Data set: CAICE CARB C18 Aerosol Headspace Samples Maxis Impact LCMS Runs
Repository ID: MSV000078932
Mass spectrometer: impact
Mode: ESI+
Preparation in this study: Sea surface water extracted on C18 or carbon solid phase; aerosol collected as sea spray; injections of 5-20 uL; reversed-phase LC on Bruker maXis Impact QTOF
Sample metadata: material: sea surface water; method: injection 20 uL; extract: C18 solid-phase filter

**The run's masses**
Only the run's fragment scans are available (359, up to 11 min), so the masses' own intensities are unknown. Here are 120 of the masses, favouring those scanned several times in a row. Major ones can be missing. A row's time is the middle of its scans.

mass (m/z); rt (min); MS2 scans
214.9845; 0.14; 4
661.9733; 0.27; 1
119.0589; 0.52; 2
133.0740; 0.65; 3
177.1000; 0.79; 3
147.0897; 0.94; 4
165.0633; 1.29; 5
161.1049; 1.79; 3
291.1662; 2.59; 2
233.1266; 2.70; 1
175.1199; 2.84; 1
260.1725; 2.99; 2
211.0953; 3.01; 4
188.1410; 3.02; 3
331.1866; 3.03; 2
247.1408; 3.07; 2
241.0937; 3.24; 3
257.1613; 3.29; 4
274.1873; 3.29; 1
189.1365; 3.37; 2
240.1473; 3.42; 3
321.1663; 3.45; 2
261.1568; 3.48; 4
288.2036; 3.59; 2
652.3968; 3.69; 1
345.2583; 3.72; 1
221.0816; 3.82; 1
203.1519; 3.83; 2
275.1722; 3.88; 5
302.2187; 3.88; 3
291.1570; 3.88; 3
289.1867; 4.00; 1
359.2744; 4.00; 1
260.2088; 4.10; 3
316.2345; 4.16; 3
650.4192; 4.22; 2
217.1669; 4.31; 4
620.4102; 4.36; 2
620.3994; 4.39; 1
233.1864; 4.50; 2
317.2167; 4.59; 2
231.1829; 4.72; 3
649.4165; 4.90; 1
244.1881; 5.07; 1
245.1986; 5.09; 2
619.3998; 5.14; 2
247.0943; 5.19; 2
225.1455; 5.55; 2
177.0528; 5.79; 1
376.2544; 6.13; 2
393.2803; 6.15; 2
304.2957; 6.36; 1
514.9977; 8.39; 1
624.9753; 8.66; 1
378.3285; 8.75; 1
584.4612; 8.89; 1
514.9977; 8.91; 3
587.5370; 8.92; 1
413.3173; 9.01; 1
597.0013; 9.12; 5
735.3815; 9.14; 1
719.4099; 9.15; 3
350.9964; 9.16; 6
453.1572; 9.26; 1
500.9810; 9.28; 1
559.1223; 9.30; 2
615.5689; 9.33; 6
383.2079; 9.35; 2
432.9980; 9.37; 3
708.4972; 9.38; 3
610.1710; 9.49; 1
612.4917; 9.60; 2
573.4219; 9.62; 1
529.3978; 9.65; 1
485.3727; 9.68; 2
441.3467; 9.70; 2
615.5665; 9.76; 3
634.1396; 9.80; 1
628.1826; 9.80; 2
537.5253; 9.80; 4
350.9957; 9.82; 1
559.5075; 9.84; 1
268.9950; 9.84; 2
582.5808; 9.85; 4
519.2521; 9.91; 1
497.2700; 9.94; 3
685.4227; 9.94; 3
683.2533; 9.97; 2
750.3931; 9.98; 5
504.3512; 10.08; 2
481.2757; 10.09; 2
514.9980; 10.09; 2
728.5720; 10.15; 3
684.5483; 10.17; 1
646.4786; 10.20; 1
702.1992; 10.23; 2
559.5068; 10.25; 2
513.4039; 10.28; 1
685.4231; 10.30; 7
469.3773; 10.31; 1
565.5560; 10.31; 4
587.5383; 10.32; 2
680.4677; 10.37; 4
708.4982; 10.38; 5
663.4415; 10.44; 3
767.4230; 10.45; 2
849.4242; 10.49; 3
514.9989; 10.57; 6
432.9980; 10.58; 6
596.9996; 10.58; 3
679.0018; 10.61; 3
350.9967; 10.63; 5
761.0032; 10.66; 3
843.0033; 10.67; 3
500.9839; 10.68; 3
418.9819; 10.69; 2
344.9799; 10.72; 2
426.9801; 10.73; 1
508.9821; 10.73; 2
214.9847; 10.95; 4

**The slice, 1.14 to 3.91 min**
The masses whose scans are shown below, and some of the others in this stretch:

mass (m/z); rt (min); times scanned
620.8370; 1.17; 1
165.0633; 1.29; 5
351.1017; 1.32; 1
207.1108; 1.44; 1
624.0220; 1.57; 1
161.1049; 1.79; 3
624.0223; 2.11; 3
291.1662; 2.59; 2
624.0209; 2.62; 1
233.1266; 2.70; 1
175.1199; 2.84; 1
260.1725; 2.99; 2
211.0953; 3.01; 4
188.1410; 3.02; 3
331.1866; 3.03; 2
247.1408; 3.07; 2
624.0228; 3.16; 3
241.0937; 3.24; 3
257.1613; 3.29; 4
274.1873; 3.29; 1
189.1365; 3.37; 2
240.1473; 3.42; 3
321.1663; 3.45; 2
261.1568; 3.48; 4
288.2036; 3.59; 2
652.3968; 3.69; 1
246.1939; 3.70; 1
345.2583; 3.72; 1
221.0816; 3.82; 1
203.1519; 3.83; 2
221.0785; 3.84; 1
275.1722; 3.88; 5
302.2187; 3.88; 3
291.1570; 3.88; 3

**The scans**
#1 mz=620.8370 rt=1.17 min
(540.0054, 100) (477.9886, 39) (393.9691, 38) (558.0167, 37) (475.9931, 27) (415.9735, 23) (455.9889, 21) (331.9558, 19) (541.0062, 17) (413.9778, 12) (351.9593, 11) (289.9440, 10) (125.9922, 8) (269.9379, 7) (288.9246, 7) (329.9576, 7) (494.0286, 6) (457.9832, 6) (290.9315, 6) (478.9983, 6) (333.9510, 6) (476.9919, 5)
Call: Reads as inorganic or metal-containing ion. Estimated probability 0.80.

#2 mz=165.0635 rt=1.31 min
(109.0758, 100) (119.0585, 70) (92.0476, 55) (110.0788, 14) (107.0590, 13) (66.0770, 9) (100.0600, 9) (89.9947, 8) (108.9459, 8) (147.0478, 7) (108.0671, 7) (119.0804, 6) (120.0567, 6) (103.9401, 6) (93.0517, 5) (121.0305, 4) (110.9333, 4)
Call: C8H9N2O2+; most likely C8H8N2O2 as [M+H]+. No structure assigned. A better scan would help confirm this. Estimated probability 0.90.
Possible structures for C8H8N2O2 [M+H]+ (probability): N-(2-formamidophenyl)formamide, O=CNc1ccccc1NC=O (27%); Nc1ccccc1NC(=O)C=O (in silico) (6%); 3-hydroxy-3,4-dihydro-1H-quinoxalin-2-one, O=C1Nc2ccccc2NC1O (3%); something else (64%)
Assigned peaks: m/z 92.0476 C6H6N+ (loss of C2H3NO2); m/z 107.0590 C6H7N2+ (loss of C2H2O2); m/z 109.0758 C6H9N2+ (loss of C2O2); m/z 119.0585 C7H7N2+ (loss of CH2O2)

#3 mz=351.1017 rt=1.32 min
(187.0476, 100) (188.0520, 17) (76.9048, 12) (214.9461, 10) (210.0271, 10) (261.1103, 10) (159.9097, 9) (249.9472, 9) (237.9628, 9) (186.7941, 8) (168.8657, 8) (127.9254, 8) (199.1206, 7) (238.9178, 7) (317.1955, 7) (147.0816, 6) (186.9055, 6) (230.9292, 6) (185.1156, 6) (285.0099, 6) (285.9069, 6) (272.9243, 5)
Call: Elutes with scan 2, and together they fit one molecule, C8H8N2O2, as [M+H]+ there and [2M+Na]+ here. From this scan alone: Candidate ion formulas, none certain: C16H19N2O5S+, score 0.09. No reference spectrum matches.

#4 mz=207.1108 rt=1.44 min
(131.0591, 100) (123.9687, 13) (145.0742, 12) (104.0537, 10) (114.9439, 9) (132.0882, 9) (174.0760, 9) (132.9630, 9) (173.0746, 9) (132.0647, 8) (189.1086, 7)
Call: C11H15N2O2+; most likely C11H14N2O2 as [M+H]+. No structure assigned. A better scan would help confirm this. Estimated probability 0.73.
Assigned peaks: m/z 131.0591 C8H7N2+ (loss of C3H8O2); m/z 145.0742 C9H9N2+ (loss of C2H6O2)

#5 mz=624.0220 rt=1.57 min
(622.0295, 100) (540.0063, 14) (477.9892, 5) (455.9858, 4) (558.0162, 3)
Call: Reads as inorganic or metal-containing ion. A better scan would help confirm this. Estimated probability 0.70.

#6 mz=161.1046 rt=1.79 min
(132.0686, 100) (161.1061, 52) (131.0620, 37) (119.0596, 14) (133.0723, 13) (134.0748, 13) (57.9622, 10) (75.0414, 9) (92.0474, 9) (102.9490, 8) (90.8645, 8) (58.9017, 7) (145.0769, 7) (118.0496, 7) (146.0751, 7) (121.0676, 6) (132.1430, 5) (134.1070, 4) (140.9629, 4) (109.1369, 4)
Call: C10H13N2+; most likely C10H12N2 as [M+H]+. No structure assigned. A better scan would help confirm this. Estimated probability 0.90.
Possible structures for C10H12N2 [M+H]+ (probability): 2-propyl-1H-benzimidazole, CCCc1nc2ccccc2[nH]1 (35%); something else (65%)
Assigned peaks: m/z 119.0596 C7H7N2+ (loss of C3H6); m/z 131.0620 C8H7N2+ (loss of C2H6); m/z 145.0769 C9H9N2+ (loss of CH4); m/z 161.1061 precursor

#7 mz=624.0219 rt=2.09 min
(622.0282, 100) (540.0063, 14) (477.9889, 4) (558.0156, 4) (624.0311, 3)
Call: Reads as inorganic or metal-containing ion. A better scan would help confirm this. Estimated probability 0.76.

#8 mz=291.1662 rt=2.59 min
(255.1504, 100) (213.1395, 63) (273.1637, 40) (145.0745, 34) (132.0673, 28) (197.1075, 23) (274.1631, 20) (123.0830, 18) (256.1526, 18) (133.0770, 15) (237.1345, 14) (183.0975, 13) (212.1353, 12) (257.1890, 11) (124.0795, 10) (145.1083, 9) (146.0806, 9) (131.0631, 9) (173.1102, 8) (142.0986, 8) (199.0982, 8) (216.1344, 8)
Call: Best ion formula, uncertain: C16H23N2O3+. A better scan would help confirm this. Estimated probability 0.68.
Assigned peaks: m/z 132.0673 C5H10NO3+; m/z 133.0770 C8H9N2+; m/z 145.0745 C9H9N2+; m/z 197.1075 C13H13N2+; m/z 213.1395 C14H17N2+ (loss of C2H6O3); m/z 255.1504 C16H19N2O+ (loss of 2 H2O)

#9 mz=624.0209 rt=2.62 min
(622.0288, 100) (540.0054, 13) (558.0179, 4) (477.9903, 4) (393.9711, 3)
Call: Reads as inorganic or metal-containing ion. A better scan would help confirm this. Estimated probability 0.76.

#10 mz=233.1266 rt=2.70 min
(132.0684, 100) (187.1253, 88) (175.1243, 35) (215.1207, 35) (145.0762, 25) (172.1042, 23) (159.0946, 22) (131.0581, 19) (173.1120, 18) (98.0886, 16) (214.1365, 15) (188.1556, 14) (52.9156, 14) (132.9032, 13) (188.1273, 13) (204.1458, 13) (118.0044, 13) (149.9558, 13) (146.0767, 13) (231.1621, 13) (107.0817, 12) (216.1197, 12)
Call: Tentatively Pirmagrel, O=C(O)CCCCCc1cccc2cncn12 (C13H16N2O2, [M+H]+). Some main peaks are unassigned, so the spectrum may be mixed.

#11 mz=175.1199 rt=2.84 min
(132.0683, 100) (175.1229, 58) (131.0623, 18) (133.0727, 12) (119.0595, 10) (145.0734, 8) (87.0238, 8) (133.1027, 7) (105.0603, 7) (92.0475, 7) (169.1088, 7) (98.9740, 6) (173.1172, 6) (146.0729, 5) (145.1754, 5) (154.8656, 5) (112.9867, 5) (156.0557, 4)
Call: Tentatively 2-Butyl-1H-benzimidazole, CCCCc1nc2ccccc2[nH]1 (C11H14N2, [M+H]+). A better scan would help confirm this. Estimated probability 0.69.
Possible structures for C11H14N2 [M+H]+ (probability): 2-Butyl-1H-benzimidazole, CCCCc1nc2ccccc2[nH]1 (69%); something else (31%)
Assigned peaks: m/z 119.0595 C7H7N2+ (loss of C4H8); m/z 131.0623 C8H7N2+ (loss of C3H8); m/z 133.1027 C10H13+ (loss of CH2N2)

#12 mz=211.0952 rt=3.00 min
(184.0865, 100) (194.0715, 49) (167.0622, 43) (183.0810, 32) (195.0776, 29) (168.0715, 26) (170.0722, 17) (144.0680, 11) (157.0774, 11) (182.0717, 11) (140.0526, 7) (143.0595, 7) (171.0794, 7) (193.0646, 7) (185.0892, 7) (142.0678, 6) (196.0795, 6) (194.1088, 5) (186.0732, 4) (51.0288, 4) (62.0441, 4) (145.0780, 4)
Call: [M+H]+ of C12H10N4; a weak lead is 2,3-Phenazinediamine, Nc1cc2nc3ccccc3nc2cc1N or something close to it. Estimated probability 0.52. Likely class: Diazanaphthalenes. A better scan would help confirm this.
Possible structures for C12H10N4 [M+H]+ (probability): 2,3-Phenazinediamine, Nc1cc2nc3ccccc3nc2cc1N (39%); phenazine-2,8-diamine, Nc1ccc2nc3ccc(N)cc3nc2c1 (4%); phenazine-2,7-diamine, Nc1ccc2nc3cc(N)ccc3nc2c1 (4%); phenazine-1,3-diamine, Nc1cc(N)c2nc3ccccc3nc2c1 (3%); something else (50%)
Assigned peaks: m/z 143.0595 C9H7N2+ (loss of C3H4N2); m/z 157.0774 C10H9N2+ (loss of C2H2N2); m/z 167.0622 C11H7N2+ (loss of CH4N2); m/z 170.0722 C10H8N3+ (loss of C2H3N); m/z 182.0717 C11H8N3+ (loss of CH3N); m/z 184.0865 C11H10N3+ (loss of HCN); m/z 194.0715 C12H8N3+ (loss of NH3)

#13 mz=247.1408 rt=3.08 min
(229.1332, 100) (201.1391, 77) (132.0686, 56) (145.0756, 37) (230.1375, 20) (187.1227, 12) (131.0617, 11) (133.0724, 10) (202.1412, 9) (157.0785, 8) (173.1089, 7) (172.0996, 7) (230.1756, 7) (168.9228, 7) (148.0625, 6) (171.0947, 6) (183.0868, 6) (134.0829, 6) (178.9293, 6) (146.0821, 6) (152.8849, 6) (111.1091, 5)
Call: Best ion formula, uncertain: C14H19N2O2+. Estimated probability 0.75.
Assigned peaks: m/z 131.0617 C8H7N2+; m/z 145.0756 C9H9N2+; m/z 173.1089 C11H13N2+ (loss of C3H6O2); m/z 187.1227 C12H15N2+ (loss of C2H4O2); m/z 201.1391 C13H17N2+ (loss of CH2O2); m/z 229.1332 C14H17N2O+ (loss of H2O)

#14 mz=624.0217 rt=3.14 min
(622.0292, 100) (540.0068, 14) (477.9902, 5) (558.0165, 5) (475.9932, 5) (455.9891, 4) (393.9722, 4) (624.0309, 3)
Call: Reads as inorganic or metal-containing ion. A better scan would help confirm this. Estimated probability 0.64.

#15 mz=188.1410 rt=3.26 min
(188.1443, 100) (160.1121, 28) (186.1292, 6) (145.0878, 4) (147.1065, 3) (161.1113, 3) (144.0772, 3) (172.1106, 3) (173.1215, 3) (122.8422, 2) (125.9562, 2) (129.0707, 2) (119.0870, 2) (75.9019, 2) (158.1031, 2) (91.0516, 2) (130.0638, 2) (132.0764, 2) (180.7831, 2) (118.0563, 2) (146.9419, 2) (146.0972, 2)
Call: C13H18N+; most likely C13H17N as [M+H]+. No structure assigned. Estimated probability 0.70.
Possible structures for C13H17N [M+H]+ (probability): 1,2,3,4,5,6,7,8-octahydroacridine, c1c2c(nc3c1CCCC3)CCCC2 (10%); 7-methyl-1-azatricyclo[7.3.1.05,13]trideca-5,7,9(13)-triene, Cc1cc2c3c(c1)CCCN3CCC2 (8%); something else (82%)
Assigned peaks: m/z 119.0870 C9H11+ (loss of C4H7N); m/z 129.0707 C10H9+ (loss of C3H9N); m/z 130.0638 C9H8N+ (loss of C4H10); m/z 146.0972 C10H12N+ (loss of C3H6); m/z 160.1121 C11H14N+ (loss of C2H4); m/z 172.1106 C12H14N+ (loss of CH4); m/z 188.1443 precursor

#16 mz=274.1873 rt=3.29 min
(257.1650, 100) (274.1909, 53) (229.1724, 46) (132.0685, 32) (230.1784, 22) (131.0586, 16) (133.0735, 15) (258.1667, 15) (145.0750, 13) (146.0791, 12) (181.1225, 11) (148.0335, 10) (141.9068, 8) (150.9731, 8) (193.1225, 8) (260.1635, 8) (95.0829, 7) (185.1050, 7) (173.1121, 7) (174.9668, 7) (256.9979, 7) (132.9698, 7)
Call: Best ion formula, uncertain: C16H24N3O+. Estimated probability 0.58.
Possible structures for C16H23N3O [M+H]+ (probability): NC(=O)CCCCCCCCc1nc2ccccc2[nH]1 (in silico) (16%); something else (84%)
Assigned peaks: m/z 131.0586 C8H7N2+; m/z 145.0750 C9H9N2+; m/z 229.1724 C15H21N2+ (loss of CH3NO); m/z 257.1650 C16H21N2O+ (loss of NH3); m/z 274.1909 precursor

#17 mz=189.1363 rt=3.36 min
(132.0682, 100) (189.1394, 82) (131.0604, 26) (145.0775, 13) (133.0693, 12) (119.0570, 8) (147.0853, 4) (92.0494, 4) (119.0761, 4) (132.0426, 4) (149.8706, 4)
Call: Tentatively 2-pentyl-1H-benzimidazole, CCCCCc1nc2ccccc2[nH]1 (C12H16N2, [M+H]+). A better scan would help confirm this. Estimated probability 0.58.
Possible structures for C12H16N2 [M+H]+ (probability): 2-pentyl-1H-benzimidazole, CCCCCc1nc2ccccc2[nH]1 (58%); 2-(3-methylbutyl)-1H-pyrrolo[2,3-b]pyridine, CC(C)CCc1cc2cccnc2[nH]1 (5%); something else (37%)
Assigned peaks: m/z 92.0494 C6H6N+ (loss of C6H11N); m/z 131.0604 C8H7N2+ (loss of C4H10); m/z 145.0775 C9H9N2+ (loss of C3H8); m/z 189.1394 precursor

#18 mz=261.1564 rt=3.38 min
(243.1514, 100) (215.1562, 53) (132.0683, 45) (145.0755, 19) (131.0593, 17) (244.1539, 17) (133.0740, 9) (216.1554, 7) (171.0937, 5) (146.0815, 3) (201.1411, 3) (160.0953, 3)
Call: C15H21N2O2+; most likely C15H20N2O2 as [M+H]+. No structure assigned. Estimated probability 0.78.
Assigned peaks: m/z 131.0593 C8H7N2+; m/z 145.0755 C9H9N2+; m/z 171.0937 C11H11N2+ (loss of C4H10O2); m/z 215.1562 C14H19N2+ (loss of CH2O2); m/z 243.1514 C15H19N2O+ (loss of H2O)

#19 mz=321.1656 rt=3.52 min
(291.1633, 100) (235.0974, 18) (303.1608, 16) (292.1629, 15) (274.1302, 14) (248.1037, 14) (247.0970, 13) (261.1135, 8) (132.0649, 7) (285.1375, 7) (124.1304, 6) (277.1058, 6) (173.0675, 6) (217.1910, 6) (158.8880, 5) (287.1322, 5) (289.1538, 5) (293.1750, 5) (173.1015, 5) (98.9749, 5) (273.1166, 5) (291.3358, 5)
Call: Best ion formula, uncertain: C19H21N4O+. Estimated probability 0.66.
Assigned peaks: m/z 235.0974 C14H11N4+ (loss of C5H10O); m/z 247.0970 C15H11N4+ (loss of C4H10O); m/z 261.1135 C16H13N4+ (loss of C3H8O); m/z 273.1166 C17H13N4+; m/z 277.1058 C16H13N4O+ (loss of C3H8); m/z 287.1322 C18H15N4+; m/z 291.1633 C18H19N4+ (loss of CH2O); m/z 293.1750 C18H21N4+ (loss of CO); m/z 303.1608 C19H19N4+ (loss of H2O)

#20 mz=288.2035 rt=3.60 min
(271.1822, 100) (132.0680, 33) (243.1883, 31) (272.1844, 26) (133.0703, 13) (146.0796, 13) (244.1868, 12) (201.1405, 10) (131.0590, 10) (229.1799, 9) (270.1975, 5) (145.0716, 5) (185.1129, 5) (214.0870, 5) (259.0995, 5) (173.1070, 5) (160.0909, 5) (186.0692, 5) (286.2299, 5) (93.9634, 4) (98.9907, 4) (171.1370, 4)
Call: C17H26N3O+; most likely C17H25N3O as [M+H]+. No structure assigned. Estimated probability 0.70.
Assigned peaks: m/z 131.0590 C8H7N2+; m/z 173.1070 C11H13N2+; m/z 201.1405 C13H17N2+ (loss of C4H9NO); m/z 243.1883 C16H23N2+ (loss of CH3NO); m/z 270.1975 C17H24N3+ (loss of H2O); m/z 271.1822 C17H23N2O+ (loss of NH3)

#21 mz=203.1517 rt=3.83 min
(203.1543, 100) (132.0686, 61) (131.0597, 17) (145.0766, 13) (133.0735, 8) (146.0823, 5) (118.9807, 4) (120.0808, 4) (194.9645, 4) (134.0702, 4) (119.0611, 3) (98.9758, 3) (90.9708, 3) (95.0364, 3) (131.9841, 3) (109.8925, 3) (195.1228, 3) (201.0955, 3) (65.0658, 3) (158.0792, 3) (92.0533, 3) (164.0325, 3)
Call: C13H19N2+; most likely C13H18N2 as [M+H]+. No structure assigned. A better scan would help confirm this. Estimated probability 0.90.
Possible structures for C13H18N2 [M+H]+ (probability): 2-hexyl-1H-benzimidazole, CCCCCCc1nc2ccccc2[nH]1 (42%); something else (58%)
Assigned peaks: m/z 119.0611 C7H7N2+ (loss of C6H12); m/z 120.0808 C8H10N+ (loss of C5H9N); m/z 131.0597 C8H7N2+ (loss of C5H12); m/z 145.0766 C9H9N2+ (loss of C4H10); m/z 203.1543 precursor

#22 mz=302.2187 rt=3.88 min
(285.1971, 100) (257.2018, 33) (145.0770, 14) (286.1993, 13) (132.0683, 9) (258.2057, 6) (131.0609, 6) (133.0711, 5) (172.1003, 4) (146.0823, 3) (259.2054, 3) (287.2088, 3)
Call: C18H28N3O+; most likely C18H27N3O as [M+H]+. No structure assigned. A better scan would help confirm this. Estimated probability 0.85.
Possible structures for C18H27N3O [M+H]+ (probability): NC(=O)CCCCCCCCCCc1nc2ccccc2[nH]1 (in silico) (17%); something else (83%)
Assigned peaks: m/z 131.0609 C8H7N2+; m/z 145.0770 C9H9N2+; m/z 257.2018 C17H25N2+ (loss of CH3NO); m/z 285.1971 C18H25N2O+ (loss of NH3)

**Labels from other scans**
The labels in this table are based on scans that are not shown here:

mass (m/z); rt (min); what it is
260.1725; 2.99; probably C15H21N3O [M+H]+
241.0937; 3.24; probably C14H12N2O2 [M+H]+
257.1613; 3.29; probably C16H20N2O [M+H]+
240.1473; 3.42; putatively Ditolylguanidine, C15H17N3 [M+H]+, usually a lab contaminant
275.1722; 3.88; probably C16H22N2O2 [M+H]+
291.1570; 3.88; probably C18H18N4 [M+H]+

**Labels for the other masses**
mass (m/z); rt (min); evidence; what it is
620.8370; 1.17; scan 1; probably an inorganic or metal-containing ion
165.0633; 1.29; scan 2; probably C8H8N2O2 [M+H]+
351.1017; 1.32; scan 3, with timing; probably [2M+Na]+ of the molecule that gives 165.0633 (C8H8N2O2)
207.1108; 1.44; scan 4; probably C11H14N2O2 [M+H]+
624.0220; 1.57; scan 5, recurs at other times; probably an inorganic or metal-containing ion (perhaps background, or a peak's tail)
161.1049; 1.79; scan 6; probably C10H12N2 [M+H]+
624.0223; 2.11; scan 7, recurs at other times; probably an inorganic or metal-containing ion (perhaps background, or a peak's tail)
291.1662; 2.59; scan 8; tentatively C16H23N2O3+
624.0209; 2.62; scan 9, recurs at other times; probably an inorganic or metal-containing ion (perhaps background, or a peak's tail)
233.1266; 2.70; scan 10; tentatively Pirmagrel, C13H16N2O2 [M+H]+ (the spectrum may be mixed)
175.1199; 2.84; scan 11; tentatively 2-Butyl-1H-benzimidazole, C11H14N2 [M+H]+
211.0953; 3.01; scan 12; tentatively 2,3-Phenazinediamine or an isomer, C12H10N4 [M+H]+
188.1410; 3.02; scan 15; probably C13H17N [M+H]+
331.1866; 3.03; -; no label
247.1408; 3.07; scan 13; tentatively C14H19N2O2+
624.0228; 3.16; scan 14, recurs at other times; probably an inorganic or metal-containing ion (perhaps background, or a peak's tail)
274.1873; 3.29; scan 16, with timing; probably [M+NH4]+ of the molecule that gives 257.1613 (C16H20N2O)
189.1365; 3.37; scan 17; tentatively 2-pentyl-1H-benzimidazole, C12H16N2 [M+H]+
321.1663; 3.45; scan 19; tentatively C19H21N4O+
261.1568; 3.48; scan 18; probably C15H20N2O2 [M+H]+
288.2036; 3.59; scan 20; probably C17H25N3O [M+H]+
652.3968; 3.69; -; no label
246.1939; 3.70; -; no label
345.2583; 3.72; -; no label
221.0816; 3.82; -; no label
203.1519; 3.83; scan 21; probably C13H18N2 [M+H]+
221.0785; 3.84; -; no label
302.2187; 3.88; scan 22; probably C18H27N3O [M+H]+

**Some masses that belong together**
- At 1.29 min, 2 masses probably come from one molecule, C8H8N2O2: 165.0633 [M+H]+ and 351.1017 [2M+Na]+.
- At 3.29 min, 2 masses probably come from one molecule, C16H20N2O: 257.1613 [M+H]+ and 274.1873 [M+NH4]+.